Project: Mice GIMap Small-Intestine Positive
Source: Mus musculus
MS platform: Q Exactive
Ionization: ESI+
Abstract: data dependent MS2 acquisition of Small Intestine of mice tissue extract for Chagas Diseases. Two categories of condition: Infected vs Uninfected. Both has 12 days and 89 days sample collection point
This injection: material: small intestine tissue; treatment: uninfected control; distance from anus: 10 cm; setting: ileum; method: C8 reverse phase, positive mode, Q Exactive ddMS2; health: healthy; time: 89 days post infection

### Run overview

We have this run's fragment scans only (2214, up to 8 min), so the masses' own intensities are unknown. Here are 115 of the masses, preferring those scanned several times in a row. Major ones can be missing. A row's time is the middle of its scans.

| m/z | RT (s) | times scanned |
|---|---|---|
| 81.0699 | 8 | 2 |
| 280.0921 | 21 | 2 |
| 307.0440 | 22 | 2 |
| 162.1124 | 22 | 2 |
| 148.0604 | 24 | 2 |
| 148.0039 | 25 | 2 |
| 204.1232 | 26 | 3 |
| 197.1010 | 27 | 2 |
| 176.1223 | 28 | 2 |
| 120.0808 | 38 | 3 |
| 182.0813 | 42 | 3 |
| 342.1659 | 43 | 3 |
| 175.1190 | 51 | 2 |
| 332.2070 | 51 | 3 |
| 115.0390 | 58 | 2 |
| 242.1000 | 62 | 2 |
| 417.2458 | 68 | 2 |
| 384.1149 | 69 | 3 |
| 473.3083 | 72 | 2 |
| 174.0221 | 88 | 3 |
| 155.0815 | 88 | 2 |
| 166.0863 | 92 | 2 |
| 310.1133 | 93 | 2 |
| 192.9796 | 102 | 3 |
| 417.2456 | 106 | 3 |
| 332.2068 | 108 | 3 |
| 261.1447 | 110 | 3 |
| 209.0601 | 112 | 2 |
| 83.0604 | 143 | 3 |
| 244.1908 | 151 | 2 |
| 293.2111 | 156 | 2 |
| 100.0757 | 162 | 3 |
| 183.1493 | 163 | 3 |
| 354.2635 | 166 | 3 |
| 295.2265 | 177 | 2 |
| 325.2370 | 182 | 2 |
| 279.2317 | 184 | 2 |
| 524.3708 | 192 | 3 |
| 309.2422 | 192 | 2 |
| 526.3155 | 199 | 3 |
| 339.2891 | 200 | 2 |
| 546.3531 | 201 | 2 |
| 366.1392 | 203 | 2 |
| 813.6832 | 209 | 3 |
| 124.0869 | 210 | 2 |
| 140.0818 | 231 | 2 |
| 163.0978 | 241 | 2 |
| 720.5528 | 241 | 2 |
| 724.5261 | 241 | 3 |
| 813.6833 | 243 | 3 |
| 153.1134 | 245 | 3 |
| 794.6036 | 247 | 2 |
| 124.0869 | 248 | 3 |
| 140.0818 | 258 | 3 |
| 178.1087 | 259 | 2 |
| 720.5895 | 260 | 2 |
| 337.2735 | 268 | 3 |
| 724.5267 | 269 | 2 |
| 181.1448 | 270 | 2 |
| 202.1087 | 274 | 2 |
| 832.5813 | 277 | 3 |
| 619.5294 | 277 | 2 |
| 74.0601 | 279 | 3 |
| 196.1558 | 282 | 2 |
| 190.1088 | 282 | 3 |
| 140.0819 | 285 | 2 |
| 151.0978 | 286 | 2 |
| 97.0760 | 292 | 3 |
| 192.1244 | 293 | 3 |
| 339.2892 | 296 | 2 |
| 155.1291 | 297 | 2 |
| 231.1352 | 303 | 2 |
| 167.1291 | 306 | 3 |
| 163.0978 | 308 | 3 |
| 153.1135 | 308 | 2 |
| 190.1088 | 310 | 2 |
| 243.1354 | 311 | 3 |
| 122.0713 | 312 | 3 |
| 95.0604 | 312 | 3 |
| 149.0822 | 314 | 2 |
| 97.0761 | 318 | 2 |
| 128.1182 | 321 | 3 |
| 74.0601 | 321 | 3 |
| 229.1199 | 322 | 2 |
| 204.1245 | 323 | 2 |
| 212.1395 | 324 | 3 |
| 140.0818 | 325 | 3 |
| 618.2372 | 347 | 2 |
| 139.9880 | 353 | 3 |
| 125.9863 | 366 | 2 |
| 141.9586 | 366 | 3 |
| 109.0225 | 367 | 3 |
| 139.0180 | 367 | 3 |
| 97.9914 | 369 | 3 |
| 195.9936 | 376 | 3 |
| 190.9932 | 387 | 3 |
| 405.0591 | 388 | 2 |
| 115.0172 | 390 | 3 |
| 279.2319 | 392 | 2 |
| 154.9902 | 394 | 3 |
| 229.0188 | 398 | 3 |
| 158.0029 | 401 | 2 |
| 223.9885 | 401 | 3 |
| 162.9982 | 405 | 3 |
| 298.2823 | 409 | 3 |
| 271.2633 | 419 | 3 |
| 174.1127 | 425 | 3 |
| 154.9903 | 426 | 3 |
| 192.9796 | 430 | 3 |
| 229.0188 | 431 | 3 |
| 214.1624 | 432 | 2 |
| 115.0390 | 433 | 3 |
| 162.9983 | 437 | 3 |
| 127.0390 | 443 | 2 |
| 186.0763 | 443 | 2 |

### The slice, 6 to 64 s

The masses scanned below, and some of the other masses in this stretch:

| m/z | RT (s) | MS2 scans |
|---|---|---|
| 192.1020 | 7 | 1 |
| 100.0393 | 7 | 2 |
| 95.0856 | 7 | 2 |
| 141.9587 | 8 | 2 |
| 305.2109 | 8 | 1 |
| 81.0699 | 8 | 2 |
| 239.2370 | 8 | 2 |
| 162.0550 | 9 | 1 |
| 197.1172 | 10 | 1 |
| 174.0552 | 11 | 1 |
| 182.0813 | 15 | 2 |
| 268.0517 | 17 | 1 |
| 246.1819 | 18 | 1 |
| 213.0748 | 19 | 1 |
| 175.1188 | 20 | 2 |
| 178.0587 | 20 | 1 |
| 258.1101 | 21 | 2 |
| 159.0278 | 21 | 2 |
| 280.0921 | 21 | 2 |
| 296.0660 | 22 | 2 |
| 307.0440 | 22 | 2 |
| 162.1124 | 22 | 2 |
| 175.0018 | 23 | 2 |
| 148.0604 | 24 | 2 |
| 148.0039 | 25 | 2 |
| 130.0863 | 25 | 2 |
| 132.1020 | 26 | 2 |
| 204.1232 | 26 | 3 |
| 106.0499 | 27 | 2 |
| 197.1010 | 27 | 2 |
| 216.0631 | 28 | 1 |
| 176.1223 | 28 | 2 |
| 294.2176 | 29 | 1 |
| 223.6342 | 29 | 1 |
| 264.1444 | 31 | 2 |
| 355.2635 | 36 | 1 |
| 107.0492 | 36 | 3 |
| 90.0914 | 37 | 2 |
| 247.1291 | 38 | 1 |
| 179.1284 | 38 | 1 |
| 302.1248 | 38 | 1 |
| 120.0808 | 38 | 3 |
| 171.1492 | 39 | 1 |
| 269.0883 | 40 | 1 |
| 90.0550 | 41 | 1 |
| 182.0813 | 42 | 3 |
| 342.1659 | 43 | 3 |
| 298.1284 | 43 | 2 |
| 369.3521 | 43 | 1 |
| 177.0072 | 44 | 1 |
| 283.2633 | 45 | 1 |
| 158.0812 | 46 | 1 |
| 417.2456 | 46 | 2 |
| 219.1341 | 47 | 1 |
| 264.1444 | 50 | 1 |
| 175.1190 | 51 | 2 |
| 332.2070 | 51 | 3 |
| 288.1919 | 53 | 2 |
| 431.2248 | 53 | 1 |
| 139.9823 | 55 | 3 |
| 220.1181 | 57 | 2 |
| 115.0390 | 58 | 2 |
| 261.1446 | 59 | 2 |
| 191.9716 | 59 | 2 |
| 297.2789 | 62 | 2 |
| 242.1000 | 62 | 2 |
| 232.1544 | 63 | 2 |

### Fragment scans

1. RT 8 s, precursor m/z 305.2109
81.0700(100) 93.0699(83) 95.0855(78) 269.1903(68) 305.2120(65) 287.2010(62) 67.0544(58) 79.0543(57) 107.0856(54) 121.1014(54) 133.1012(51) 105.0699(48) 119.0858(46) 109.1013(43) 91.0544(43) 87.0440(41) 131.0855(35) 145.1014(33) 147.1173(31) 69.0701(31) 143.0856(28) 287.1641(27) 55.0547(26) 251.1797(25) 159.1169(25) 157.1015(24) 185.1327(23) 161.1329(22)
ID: Ion formula C19H29O3+; adduct and structure open. Estimated probability 1.00.
Annotated peaks:
- 305.2120 C19H29O3+ (precursor)
- 287.2010 C19H27O2+ (H2O lost)
- 269.1903 C19H25O+ (2 H2O lost)
- 251.1797 C19H23+ (3 H2O lost)
- 185.1327 C14H17+ (C5H12O3 lost)
- 161.1329 C12H17+ (C7H12O3 lost)
- 159.1169 C12H15+ (C7H14O3 lost)
- 157.1015 C12H13+ (C7H16O3 lost)
- 147.1173 C11H15+ (C8H14O3 lost)
- 145.1014 C11H13+ (C8H16O3 lost)
- 143.0856 C11H11+ (C8H18O3 lost)
- 133.1012 C10H13+ (C9H16O3 lost)
- 131.0855 C10H11+ (C9H18O3 lost)
- 121.1014 C9H13+ (C10H16O3 lost)
- 119.0858 C9H11+ (C10H18O3 lost)
- 109.1013 C8H13+ (C11H16O3 lost)
- 107.0856 C8H11+ (C11H18O3 lost)
- 105.0699 C8H9+
- 95.0855 C7H11+
- 93.0699 C7H9+
- 91.0544 C7H7+
- 87.0440 C4H7O2+
- 81.0700 C6H9+
- 79.0543 C6H7+
- 69.0701 C5H9+
- 67.0544 C5H7+
- 55.0547 C4H7+

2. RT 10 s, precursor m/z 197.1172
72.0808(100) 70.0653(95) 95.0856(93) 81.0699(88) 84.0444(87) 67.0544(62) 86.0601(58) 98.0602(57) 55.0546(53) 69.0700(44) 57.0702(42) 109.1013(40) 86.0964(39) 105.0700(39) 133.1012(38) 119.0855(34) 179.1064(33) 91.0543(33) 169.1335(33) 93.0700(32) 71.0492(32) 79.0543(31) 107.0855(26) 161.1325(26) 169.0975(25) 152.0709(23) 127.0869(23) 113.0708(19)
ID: Neutral losses: H2O to 179.1064, CH2O2 + H2O to 133.1012. Low-mass fragments fit 169.0975 C8H13N2O2+, 152.0709 C8H10NO2+, 133.1012 C10H13+, 127.0869 C6H11N2O+, 119.0855 C9H11+, 109.1013 C8H13+, 107.0855 C8H11+, 105.0700 C8H9+, 95.0856 C7H11+, 93.0700 C7H9+, 91.0543 C7H7+, 86.0964 C5H12N+, 81.0699 C6H9+, 79.0543 C6H7+, 72.0808 C4H10N+, 71.0492 C4H7O+, 69.0700 C5H9+, 67.0544 C5H7+, 57.0702 C4H9+, 55.0546 C4H7+. Possible markers: 91.0543 (benzyl or tropylium), 86.0964 (leucine or isoleucine immonium). No confident formula. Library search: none.

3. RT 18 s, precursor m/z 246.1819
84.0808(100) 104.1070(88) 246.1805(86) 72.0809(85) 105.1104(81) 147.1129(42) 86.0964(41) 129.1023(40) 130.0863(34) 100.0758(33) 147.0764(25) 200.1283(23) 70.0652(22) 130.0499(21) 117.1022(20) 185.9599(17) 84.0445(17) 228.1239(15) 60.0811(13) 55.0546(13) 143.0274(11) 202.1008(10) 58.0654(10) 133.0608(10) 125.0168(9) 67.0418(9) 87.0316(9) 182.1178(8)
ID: Ion formula probably C11H24N3O3+. This scan alone may not settle the call. Estimated probability 0.82.
Chance of each structure for C11H23N3O3 [M+H]+:
- Valyllysine, CC(C)C(N)C(=O)NC(CCCCN)C(=O)O, p=0.24
- other, p=0.76
Annotated peaks:
- 246.1805 C11H24N3O3+ (precursor)
- 200.1283 C10H18NO3+ (CH6N2 lost)
- 182.1178 C10H16NO2+
- 147.1129 C6H15N2O2+ (C5H9NO lost)
- 147.0764 C5H11N2O3+ (C6H13N lost)
- 133.0608 C4H9N2O3+ (C7H15N lost)
- 130.0863 C6H12NO2+ (C5H12N2O lost)
- 130.0499 C5H8NO3+ (C6H16N2 lost)
- 129.1023 C6H13N2O+ (C5H11NO2 lost)
- 117.1022 C5H13N2O+ (C6H11NO2 lost)
- 104.1070 C5H14NO+ (C6H10N2O2 lost)
- 100.0758 C5H10NO+ (C6H14N2O2 lost)
- 86.0964 C5H12N+ (C6H12N2O3 lost)
- 84.0808 C5H10N+ (C6H14N2O3 lost)
- 84.0445 C4H6NO+ (C7H18N2O2 lost)
- 72.0809 C4H10N+ (C7H14N2O3 lost)
- 70.0652 C4H8N+ (C7H16N2O3 lost)
- 60.0811 C3H10N+ (C8H14N2O3 lost)
- 58.0654 C3H8N+ (C8H16N2O3 lost)
- 55.0546 C4H7+ (C7H17N3O3 lost)

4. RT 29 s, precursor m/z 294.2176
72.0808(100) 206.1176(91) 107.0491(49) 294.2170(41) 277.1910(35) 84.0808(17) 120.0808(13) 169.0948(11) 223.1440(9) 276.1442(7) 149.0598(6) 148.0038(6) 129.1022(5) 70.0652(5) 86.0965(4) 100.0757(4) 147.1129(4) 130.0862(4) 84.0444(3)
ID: Ion formula C16H28N3O2+; adduct and structure open. Estimated probability 0.99.
Annotated peaks:
- 294.2170 C16H28N3O2+ (precursor)
- 277.1910 C16H25N2O2+ (NH3 lost)
- 223.1440 C12H19N2O2+ (C4H9N lost)
- 206.1176 C12H16NO2+ (C4H12N2 lost)
- 149.0598 C9H9O2+ (C7H19N3 lost)
- 129.1022 C6H13N2O+ (C10H15NO lost)
- 120.0808 C8H10N+ (C8H18N2O2 lost)
- 107.0491 C7H7O+ (C9H21N3O lost)
- 100.0757 C5H10NO+ (C11H18N2O lost)
- 86.0965 C5H12N+
- 84.0808 C5H10N+
- 72.0808 C4H10N+
- 70.0652 C4H8N+

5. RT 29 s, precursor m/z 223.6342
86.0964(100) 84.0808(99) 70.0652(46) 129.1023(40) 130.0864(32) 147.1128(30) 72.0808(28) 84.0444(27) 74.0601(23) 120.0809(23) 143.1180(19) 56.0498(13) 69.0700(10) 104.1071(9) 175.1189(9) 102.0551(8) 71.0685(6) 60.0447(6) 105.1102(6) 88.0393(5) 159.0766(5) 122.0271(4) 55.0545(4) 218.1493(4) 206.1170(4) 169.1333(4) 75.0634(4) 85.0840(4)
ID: No confident formula. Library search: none.

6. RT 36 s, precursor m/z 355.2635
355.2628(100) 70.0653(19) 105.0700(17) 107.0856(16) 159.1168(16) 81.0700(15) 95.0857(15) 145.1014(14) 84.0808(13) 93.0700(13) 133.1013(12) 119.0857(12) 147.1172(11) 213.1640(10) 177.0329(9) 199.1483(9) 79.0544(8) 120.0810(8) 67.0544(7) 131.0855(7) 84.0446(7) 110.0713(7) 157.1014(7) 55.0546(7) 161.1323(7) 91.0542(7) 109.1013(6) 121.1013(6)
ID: Low-mass fragments fit 161.1323 C12H17+, 159.1168 C12H15+, 157.1014 C12H13+, 147.1172 C11H15+, 145.1014 C11H13+, 133.1013 C10H13+, 131.0855 C10H11+, 121.1013 C9H13+, 120.0810 C8H10N+, 119.0857 C9H11+, 110.0713 C5H8N3+, 109.1013 C8H13+, 107.0856 C8H11+, 105.0700 C8H9+, 95.0857 C7H11+, 93.0700 C7H9+, 91.0542 C7H7+, 84.0808 C5H10N+, 84.0446 C4H6NO+, 81.0700 C6H9+, 79.0544 C6H7+, 70.0653 C4H8N+, 67.0544 C5H7+, 55.0546 C4H7+. Possible markers: 120.0810 (phenylalanine immonium), 110.0713 (histidine immonium), 91.0542 (benzyl or tropylium). No confident formula. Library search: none.

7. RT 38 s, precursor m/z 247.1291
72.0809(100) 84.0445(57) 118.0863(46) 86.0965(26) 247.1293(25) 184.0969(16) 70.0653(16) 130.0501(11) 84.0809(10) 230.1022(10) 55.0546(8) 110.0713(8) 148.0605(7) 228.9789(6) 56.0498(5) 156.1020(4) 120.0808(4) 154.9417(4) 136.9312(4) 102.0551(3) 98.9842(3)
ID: Tentatively gamma-glutamylvaline, CC(C)C(NC(=O)CCC(N)C(=O)O)C(=O)O (C10H18N2O5, [M+H]+). Estimated probability 0.68. Class: Carboxylic acids and derivatives.
Chance of each structure for C10H18N2O5 [M+H]+:
- gamma-glutamylvaline, CC(C)C(NC(=O)CCC(N)C(=O)O)C(=O)O, p=0.68
- 2-amino-5-[[(1S)-1-carboxybutyl]amino]-5-oxopentanoic acid, CCCC(NC(=O)CCC(N)C(=O)O)C(=O)O, p=0.04
- other, p=0.28
Annotated peaks:
- 247.1293 C10H19N2O5+ (precursor)
- 230.1022 C10H16NO5+ (NH3 lost)
- 184.0969 C9H14NO3+ (CH5NO2 lost)
- 148.0605 C5H10NO4+ (C5H9NO lost)
- 130.0501 C5H8NO3+ (C5H11NO2 lost)
- 118.0863 C5H12NO2+ (C5H7NO3 lost)
- 86.0965 C5H12N+ (C5H7NO5 lost)
- 84.0809 C5H10N+ (C5H9NO5 lost)
- 84.0445 C4H6NO+ (C6H13NO4 lost)
- 72.0809 C4H10N+ (C6H9NO5 lost)
- 70.0653 C4H8N+ (C6H11NO5 lost)
- 56.0498 C3H6N+ (C7H13NO5 lost)
- 55.0546 C4H7+ (C6H12N2O5 lost)

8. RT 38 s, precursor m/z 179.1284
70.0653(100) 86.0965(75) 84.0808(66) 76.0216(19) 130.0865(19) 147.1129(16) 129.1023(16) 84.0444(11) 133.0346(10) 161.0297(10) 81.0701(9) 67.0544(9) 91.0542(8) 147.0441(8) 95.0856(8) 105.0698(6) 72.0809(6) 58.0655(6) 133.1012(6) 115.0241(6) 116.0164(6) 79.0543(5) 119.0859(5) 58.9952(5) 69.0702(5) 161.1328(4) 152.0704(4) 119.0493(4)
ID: Ion formula probably C9H15N4+. The call may need more than this one scan. Estimated probability 0.75.
Annotated peaks:
- 95.0856 C7H11+ (C2H4N4 lost)
- 91.0542 C7H7+ (C2H8N4 lost)
- 86.0965 C5H12N+ (C4H3N3 lost)
- 84.0808 C5H10N+ (C4H5N3 lost)
- 81.0701 C6H9+ (C3H6N4 lost)
- 79.0543 C6H7+ (C3H8N4 lost)
- 72.0809 C4H10N+ (C5H5N3 lost)
- 70.0653 C4H8N+ (C5H7N3 lost)
- 69.0702 C5H9+ (C4H6N4 lost)
- 67.0544 C5H7+ (C4H8N4 lost)
- 58.0655 C3H8N+ (C6H7N3 lost)

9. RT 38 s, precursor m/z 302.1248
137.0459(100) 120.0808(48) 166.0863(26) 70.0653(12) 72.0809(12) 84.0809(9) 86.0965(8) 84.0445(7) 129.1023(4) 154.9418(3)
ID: Candidate ion formulas, none certain: C14H16N5O3+ 0.53. The first would be C14H15N5O3 as [M+H]+. If C14H16N5O3+: fragment formulas: 166.0863 C9H12NO2+, 137.0459 C5H5N4O+, 120.0808 C8H10N+, 84.0809 C5H10N+, 84.0445 C4H6NO+, 72.0809 C4H10N+, 70.0653 C4H8N+. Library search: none.

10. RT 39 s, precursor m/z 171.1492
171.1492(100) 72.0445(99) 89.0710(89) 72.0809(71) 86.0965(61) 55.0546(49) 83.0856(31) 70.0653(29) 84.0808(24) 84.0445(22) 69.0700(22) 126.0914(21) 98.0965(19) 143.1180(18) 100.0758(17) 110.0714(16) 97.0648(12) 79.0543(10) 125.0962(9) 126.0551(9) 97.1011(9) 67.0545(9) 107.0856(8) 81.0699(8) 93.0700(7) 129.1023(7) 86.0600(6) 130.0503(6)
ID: Ion C9H19N2O+, likely [M+H]+ of C9H18N2O; structure open. Estimated probability 0.88.
Chance of each structure for C9H18N2O [M+H]+:
- 3-Cyclohexyl-1,1-dimethylurea, CN(C)C(=O)NC1CCCCC1, p=0.15
- [(E)-hex-2-enyl] N,N-dimethylcarbamimidate, CCCC=CCOC(=N)N(C)C, p=0.04
- other, p=0.81
Annotated peaks:
- 171.1492 C9H19N2O+ (precursor)
- 143.1180 C7H15N2O+ (C2H4 lost)
- 129.1023 C6H13N2O+ (C3H6 lost)
- 126.0914 C7H12NO+ (C2H7N lost)
- 125.0962 C8H13O+ (CH6N2 lost)
- 107.0856 C8H11+
- 100.0758 C5H10NO+ (C4H9N lost)
- 98.0965 C6H12N+ (C3H7NO lost)
- 97.1011 C7H13+ (C2H6N2O lost)
- 97.0648 C6H9O+ (C3H10N2 lost)
- 93.0700 C7H9+
- 89.0710 C3H9N2O+ (C6H10 lost)
- 86.0965 C5H12N+ (C4H7NO lost)
- 86.0600 C4H8NO+ (C5H11N lost)
- 84.0808 C5H10N+ (C4H9NO lost)
- 84.0445 C4H6NO+ (C5H13N lost)
- 83.0856 C6H11+ (C3H8N2O lost)
- 81.0699 C6H9+ (C3H10N2O lost)
- 79.0543 C6H7+
- 72.0809 C4H10N+ (C5H9NO lost)
- 72.0445 C3H6NO+ (C6H13N lost)
- 70.0653 C4H8N+ (C5H11NO lost)
- 69.0700 C5H9+ (C4H10N2O lost)
- 67.0545 C5H7+ (C4H12N2O lost)
- 55.0546 C4H7+ (C5H12N2O lost)

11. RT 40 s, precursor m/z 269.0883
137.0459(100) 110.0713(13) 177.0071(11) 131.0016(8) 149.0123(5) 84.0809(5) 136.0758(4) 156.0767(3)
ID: Tentatively Inosine, O=c1nc[nH]c2c1ncn2C1OC(CO)C(O)C1O (C10H12N4O5, [M+H]+). Estimated probability 0.63. Class: Purine nucleosides.
Chance of each structure for C10H12N4O5 [M+H]+:
- Inosine, O=c1nc[nH]c2c1ncn2C1OC(CO)C(O)C1O, p=0.63
- Allopurinol riboside, OCC1OC(n2ncc3c(O)ncnc32)C(O)C1O, p=0.21
- other, p=0.16
Annotated peaks:
- 137.0459 C5H5N4O+ (C5H8O4 lost)
- 110.0713 C5H8N3+ (C5H5NO5 lost)
- 84.0809 C5H10N+ (C5H3N3O5 lost)

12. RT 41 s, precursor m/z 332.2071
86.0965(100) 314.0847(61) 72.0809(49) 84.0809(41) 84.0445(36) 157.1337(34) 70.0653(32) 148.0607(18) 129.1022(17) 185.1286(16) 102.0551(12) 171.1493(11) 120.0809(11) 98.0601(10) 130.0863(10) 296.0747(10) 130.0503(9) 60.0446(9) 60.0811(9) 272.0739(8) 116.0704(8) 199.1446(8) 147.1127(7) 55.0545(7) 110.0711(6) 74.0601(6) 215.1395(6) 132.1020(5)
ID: Ion C16H30NO6+, likely [M+H]+ of C16H29NO6; structure open. Estimated probability 0.81.
Chance of each structure for C16H29NO6 [M+H]+:
- 3-hydroxyundecanoyl glutamic acid, CCCCCCCCC(O)CC(=O)NC(CCC(=O)O)C(=O)O (in silico), p=0.16
- other, p=0.84
Annotated peaks:
- 148.0607 C5H10NO4+ (C11H20O2 lost)
- 132.1020 C6H14NO2+
- 130.0863 C6H12NO2+
- 130.0503 C5H8NO3+
- 120.0809 C8H10N+
- 116.0704 C5H10NO2+
- 102.0551 C4H8NO2+
- 98.0601 C5H8NO+
- 86.0965 C5H12N+
- 84.0809 C5H10N+
- 84.0445 C4H6NO+
- 74.0601 C3H8NO+
- 72.0809 C4H10N+
- 70.0653 C4H8N+
- 60.0811 C3H10N+
- 60.0446 C2H6NO+
- 55.0545 C4H7+

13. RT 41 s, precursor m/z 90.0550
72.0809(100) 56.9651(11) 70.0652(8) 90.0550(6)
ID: Ion formula C3H8NO2+; adduct and structure open. May be an in-source fragment. Much of the strong signal is not assigned to this ion.

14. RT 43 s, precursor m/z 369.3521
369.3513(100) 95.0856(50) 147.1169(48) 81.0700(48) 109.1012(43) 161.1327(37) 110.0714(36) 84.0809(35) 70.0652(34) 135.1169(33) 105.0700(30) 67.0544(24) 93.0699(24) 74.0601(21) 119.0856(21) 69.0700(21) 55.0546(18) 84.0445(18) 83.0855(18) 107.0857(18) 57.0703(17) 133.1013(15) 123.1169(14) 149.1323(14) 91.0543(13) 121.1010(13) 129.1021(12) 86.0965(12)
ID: Low-mass fragments fit 161.1327 C12H17+, 149.1323 C11H17+, 147.1169 C11H15+, 135.1169 C10H15+, 133.1013 C10H13+, 129.1021 C6H13N2O+, 123.1169 C9H15+, 121.1010 C9H13+, 119.0856 C9H11+, 110.0714 C5H8N3+, 109.1012 C8H13+, 107.0857 C8H11+, 105.0700 C8H9+, 95.0856 C7H11+, 93.0699 C7H9+, 91.0543 C7H7+, 86.0965 C5H12N+, 84.0809 C5H10N+, 84.0445 C4H6NO+, 83.0855 C6H11+, 81.0700 C6H9+, 74.0601 C3H8NO+, 70.0652 C4H8N+, 69.0700 C5H9+, 67.0544 C5H7+, 57.0703 C4H9+, 55.0546 C4H7+. Possible markers: 110.0714 (histidine immonium), 91.0543 (benzyl or tropylium), 86.0965 (leucine or isoleucine immonium). No confident formula. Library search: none.

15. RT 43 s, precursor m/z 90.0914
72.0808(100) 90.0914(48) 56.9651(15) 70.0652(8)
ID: Tentatively Dimethylethanolamine, CN(C)CCO or a related isomer (C4H11NO, [M+H]+). Estimated probability 0.51. Class: Organonitrogen compounds.
Chance of each structure for C4H11NO [M+H]+:
- Dimethylethanolamine, CN(C)CCO, p=0.49
- other, p=0.51
Annotated peaks:
- 90.0914 C4H12NO+ (precursor)
- 72.0808 C4H10N+ (H2O lost)

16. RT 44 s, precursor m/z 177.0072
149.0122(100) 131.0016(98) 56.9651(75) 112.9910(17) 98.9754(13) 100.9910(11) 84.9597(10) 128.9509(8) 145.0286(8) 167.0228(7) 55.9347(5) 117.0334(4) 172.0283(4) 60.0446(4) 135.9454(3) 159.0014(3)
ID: Likely calcium adduct ion: CaC4H9O5+. Estimated probability 0.95.

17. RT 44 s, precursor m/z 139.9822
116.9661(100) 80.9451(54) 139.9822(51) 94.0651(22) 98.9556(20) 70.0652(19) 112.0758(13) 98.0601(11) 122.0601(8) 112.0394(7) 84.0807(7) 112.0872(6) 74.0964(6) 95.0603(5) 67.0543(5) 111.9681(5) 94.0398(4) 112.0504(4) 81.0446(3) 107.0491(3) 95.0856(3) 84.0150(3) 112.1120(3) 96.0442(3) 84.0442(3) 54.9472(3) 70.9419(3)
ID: Likely inorganic or metal-containing ion. Estimated probability 0.80.

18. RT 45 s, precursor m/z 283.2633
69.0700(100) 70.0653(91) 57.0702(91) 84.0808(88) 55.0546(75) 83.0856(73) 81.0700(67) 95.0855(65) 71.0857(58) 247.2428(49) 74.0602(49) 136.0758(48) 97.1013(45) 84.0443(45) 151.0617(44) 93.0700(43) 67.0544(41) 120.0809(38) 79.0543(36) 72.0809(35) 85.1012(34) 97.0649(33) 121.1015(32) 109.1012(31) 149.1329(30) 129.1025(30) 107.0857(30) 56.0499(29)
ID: Neutral losses: 2 H2O to 247.2428. Low-mass fragments fit 109.1012 C8H13+, 97.1013 C7H13+, 97.0649 C6H9O+, 95.0855 C7H11+, 85.1012 C6H13+, 83.0856 C6H11+, 81.0700 C6H9+, 79.0543 C6H7+, 74.0602 C3H8NO+, 72.0809 C4H10N+, 71.0857 C5H11+, 70.0653 C4H8N+, 69.0700 C5H9+, 67.0544 C5H7+, 57.0702 C4H9+, 56.0499 C3H6N+, 55.0546 C4H7+. Possible markers: 70.0653 (proline immonium). No confident formula. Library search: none.

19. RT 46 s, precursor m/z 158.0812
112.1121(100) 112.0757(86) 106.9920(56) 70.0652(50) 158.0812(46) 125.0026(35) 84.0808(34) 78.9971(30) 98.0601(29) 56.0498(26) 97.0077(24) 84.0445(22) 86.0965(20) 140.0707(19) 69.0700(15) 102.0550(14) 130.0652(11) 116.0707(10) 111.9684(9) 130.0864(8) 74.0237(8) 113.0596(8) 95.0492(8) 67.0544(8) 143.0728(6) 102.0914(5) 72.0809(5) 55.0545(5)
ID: Ion formula C7H12NO3+; adduct and structure open. Estimated probability 0.94.
Annotated peaks:
- 158.0812 C7H12NO3+ (precursor)
- 140.0707 C7H10NO2+ (H2O lost)
- 130.0864 C6H12NO2+ (CO lost)
- 116.0707 C5H10NO2+ (C2H2O lost)
- 113.0596 C6H9O2+ (CH3NO lost)
- 112.0757 C6H10NO+ (CH2O2 lost)
- 102.0914 C5H12NO+ (C2O2 lost)
- 102.0550 C4H8NO2+ (C3H4O lost)
- 98.0601 C5H8NO+ (C2H4O2 lost)
- 95.0492 C6H7O+ (CH5NO2 lost)
- 86.0965 C5H12N+ (C2O3 lost)
- 84.0808 C5H10N+ (C2H2O3 lost)
- 84.0445 C4H6NO+ (C3H6O2 lost)
- 74.0237 C2H4NO2+ (C5H8O lost)
- 72.0809 C4H10N+ (C3H2O3 lost)
- 70.0652 C4H8N+ (C3H4O3 lost)
- 69.0700 C5H9+ (C2H3NO3 lost)
- 67.0544 C5H7+ (C2H5NO3 lost)
- 56.0498 C3H6N+ (C4H6O3 lost)
- 55.0545 C4H7+ (C3H5NO3 lost)

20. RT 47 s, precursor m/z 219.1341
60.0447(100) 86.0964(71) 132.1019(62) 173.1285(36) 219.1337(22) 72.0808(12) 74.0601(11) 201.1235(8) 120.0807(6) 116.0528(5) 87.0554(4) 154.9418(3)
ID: Ion C9H19N2O4+, likely [M+H]+ of C9H18N2O4; structure open. Estimated probability 0.99.
Annotated peaks:
- 219.1337 C9H19N2O4+ (precursor)
- 201.1235 C9H17N2O3+ (H2O lost)
- 173.1285 C8H17N2O2+ (CH2O2 lost)
- 132.1019 C6H14NO2+ (C3H5NO2 lost)
- 120.0807 C8H10N+
- 87.0554 C3H7N2O+ (C6H12O3 lost)
- 86.0964 C5H12N+ (C4H7NO4 lost)
- 74.0601 C3H8NO+ (C6H11NO3 lost)
- 72.0808 C4H10N+ (C5H9NO4 lost)
- 60.0447 C2H6NO+ (C7H13NO3 lost)

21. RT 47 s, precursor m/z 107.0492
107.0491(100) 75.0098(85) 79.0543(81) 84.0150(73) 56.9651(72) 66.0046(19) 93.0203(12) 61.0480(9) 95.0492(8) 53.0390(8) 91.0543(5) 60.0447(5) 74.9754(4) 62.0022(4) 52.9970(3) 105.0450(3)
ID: Ion formula C7H7O+; adduct and structure open. Much of the strong signal is not assigned to this ion.

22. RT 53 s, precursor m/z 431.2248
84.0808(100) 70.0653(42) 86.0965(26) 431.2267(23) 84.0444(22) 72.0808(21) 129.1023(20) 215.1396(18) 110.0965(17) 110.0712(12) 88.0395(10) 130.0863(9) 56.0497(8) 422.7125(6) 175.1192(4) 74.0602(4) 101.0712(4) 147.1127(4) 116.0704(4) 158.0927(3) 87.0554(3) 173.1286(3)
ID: Low-mass fragments fit 130.0863 C6H12NO2+, 129.1023 C6H13N2O+, 110.0965 C7H12N+, 110.0712 C5H8N3+, 88.0395 C3H6NO2+, 86.0965 C5H12N+, 84.0808 C5H10N+, 84.0444 C4H6NO+, 72.0808 C4H10N+, 70.0653 C4H8N+, 56.0497 C3H6N+. Possible markers: 86.0965 (leucine or isoleucine immonium), 84.0808 (lysine or pipecolate immonium), 84.0444 (glutamate or glutamine fragment). Candidate ion formulas, none certain: C17H31N6O7+ 0.10. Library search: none.

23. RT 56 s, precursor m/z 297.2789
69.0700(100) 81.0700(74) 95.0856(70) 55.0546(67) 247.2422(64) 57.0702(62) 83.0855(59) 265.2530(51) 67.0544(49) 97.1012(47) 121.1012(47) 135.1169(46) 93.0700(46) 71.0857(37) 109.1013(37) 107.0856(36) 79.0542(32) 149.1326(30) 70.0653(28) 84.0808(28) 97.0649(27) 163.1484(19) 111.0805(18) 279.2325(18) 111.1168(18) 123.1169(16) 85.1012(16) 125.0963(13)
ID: Best formula C19H36O2 as [M+H]+; not identified further.
Annotated peaks:
- 265.2530 C18H33O+ (CH4O lost)
- 247.2422 C18H31+
- 163.1484 C12H19+
- 149.1326 C11H17+
- 135.1169 C10H15+
- 125.0963 C8H13O+ (C11H24O lost)
- 123.1169 C9H15+ (C10H22O2 lost)
- 121.1012 C9H13+
- 111.1168 C8H15+ (C11H22O2 lost)
- 111.0805 C7H11O+ (C12H26O lost)
- 109.1013 C8H13+ (C11H24O2 lost)
- 107.0856 C8H11+
- 97.1012 C7H13+
- 97.0649 C6H9O+
- 95.0856 C7H11+
- 93.0700 C7H9+
- 85.1012 C6H13+
- 83.0855 C6H11+
- 81.0700 C6H9+
- 79.0542 C6H7+
- 71.0857 C5H11+
- 69.0700 C5H9+
- 67.0544 C5H7+
- 57.0702 C4H9+
- 55.0546 C4H7+

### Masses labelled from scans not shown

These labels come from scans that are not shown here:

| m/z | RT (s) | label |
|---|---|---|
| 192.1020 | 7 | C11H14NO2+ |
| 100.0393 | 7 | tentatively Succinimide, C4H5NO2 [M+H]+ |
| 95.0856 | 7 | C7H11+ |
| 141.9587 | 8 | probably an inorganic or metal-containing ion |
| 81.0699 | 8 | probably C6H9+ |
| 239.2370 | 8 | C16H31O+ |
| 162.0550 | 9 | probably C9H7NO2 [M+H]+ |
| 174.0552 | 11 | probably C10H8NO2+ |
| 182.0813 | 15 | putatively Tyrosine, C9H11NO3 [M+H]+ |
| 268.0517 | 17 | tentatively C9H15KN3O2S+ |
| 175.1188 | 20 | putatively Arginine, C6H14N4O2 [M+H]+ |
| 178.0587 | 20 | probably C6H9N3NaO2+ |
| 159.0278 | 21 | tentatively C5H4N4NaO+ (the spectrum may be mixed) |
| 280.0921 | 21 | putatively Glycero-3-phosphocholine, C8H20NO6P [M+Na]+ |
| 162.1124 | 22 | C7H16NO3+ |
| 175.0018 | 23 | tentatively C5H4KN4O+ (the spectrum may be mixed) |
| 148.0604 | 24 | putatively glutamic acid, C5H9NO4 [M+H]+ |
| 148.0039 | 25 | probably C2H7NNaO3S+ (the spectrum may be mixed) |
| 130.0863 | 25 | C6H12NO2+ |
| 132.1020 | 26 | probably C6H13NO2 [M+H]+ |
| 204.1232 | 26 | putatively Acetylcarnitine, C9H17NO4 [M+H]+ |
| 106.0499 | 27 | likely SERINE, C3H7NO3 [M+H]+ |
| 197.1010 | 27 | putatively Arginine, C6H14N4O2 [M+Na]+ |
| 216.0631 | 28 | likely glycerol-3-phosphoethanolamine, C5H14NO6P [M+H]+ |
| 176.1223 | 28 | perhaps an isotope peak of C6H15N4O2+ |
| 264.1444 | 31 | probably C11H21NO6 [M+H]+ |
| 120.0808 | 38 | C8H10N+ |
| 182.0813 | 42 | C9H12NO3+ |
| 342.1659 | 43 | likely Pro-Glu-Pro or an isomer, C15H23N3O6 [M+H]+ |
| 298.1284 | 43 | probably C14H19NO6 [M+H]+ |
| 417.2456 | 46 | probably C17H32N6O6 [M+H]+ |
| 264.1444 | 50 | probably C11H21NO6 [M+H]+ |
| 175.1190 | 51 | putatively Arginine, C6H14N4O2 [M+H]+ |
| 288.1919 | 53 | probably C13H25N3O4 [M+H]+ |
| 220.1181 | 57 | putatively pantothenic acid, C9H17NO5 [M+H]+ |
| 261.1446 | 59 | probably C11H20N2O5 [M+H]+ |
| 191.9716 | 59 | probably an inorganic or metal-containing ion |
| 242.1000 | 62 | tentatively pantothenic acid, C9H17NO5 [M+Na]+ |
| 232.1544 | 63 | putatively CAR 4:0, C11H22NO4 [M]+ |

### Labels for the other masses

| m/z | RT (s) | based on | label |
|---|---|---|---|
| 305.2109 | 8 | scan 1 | C19H29O3+ |
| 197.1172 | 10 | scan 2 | unlabelled |
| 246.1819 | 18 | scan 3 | tentatively C11H24N3O3+ |
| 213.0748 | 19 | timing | probably [M+K]+ of the molecule that gives 175.1188 (putatively Arginine) |
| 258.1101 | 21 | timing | probably [M+H]+ of the molecule that gives 280.0921 (putatively Glycero-3-phosphocholine) |
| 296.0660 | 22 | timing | probably [M+K]+ of the molecule that gives 280.0921 (putatively Glycero-3-phosphocholine) |
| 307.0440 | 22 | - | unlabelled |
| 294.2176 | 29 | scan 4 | C16H28N3O2+ |
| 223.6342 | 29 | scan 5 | unlabelled |
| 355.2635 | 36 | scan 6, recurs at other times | unlabelled (perhaps background, or a peak's tail) |
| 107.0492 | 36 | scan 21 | probably C7H7O+ (the spectrum may be mixed) |
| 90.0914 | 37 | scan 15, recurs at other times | tentatively Dimethylethanolamine or an isomer, C4H11NO [M+H]+ (perhaps background, or a peak's tail) |
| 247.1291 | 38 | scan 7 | tentatively gamma-glutamylvaline, C10H18N2O5 [M+H]+ |
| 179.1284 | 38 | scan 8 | tentatively C9H15N4+ |
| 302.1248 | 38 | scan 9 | unlabelled |
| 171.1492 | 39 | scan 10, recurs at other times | probably C9H18N2O [M+H]+ (perhaps background, or a peak's tail) |
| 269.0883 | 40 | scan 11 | tentatively Inosine, C10H12N4O5 [M+H]+ |
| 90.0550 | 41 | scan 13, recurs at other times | probably C3H8NO2+ (the spectrum may be mixed) (perhaps background, or a peak's tail) |
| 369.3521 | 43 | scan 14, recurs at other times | unlabelled (perhaps background, or a peak's tail) |
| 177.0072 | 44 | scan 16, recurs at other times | probably a calcium adduct ion (perhaps background, or a peak's tail) |
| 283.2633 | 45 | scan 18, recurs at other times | unlabelled (perhaps background, or a peak's tail) |
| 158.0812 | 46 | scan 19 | C7H12NO3+ |
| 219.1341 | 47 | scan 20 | probably C9H18N2O4 [M+H]+ |
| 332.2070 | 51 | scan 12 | probably C16H29NO6 [M+H]+ |
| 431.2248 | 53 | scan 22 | unlabelled |
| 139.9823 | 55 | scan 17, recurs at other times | probably an inorganic or metal-containing ion (perhaps background, or a peak's tail) |
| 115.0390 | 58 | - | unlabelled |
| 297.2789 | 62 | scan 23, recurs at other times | probably C19H36O2 [M+H]+ (perhaps background, or a peak's tail) |

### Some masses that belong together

- At 20 s, 2 masses probably come from one molecule, putatively Arginine (C6H14N4O2): 175.1188 [M+H]+ and 213.0748 [M+K]+.
- At 21 s, 3 masses probably come from one molecule, putatively Glycero-3-phosphocholine (C8H20NO6P): 280.0921 [M+Na]+, 258.1101 [M+H]+ and 296.0660 [M+K]+.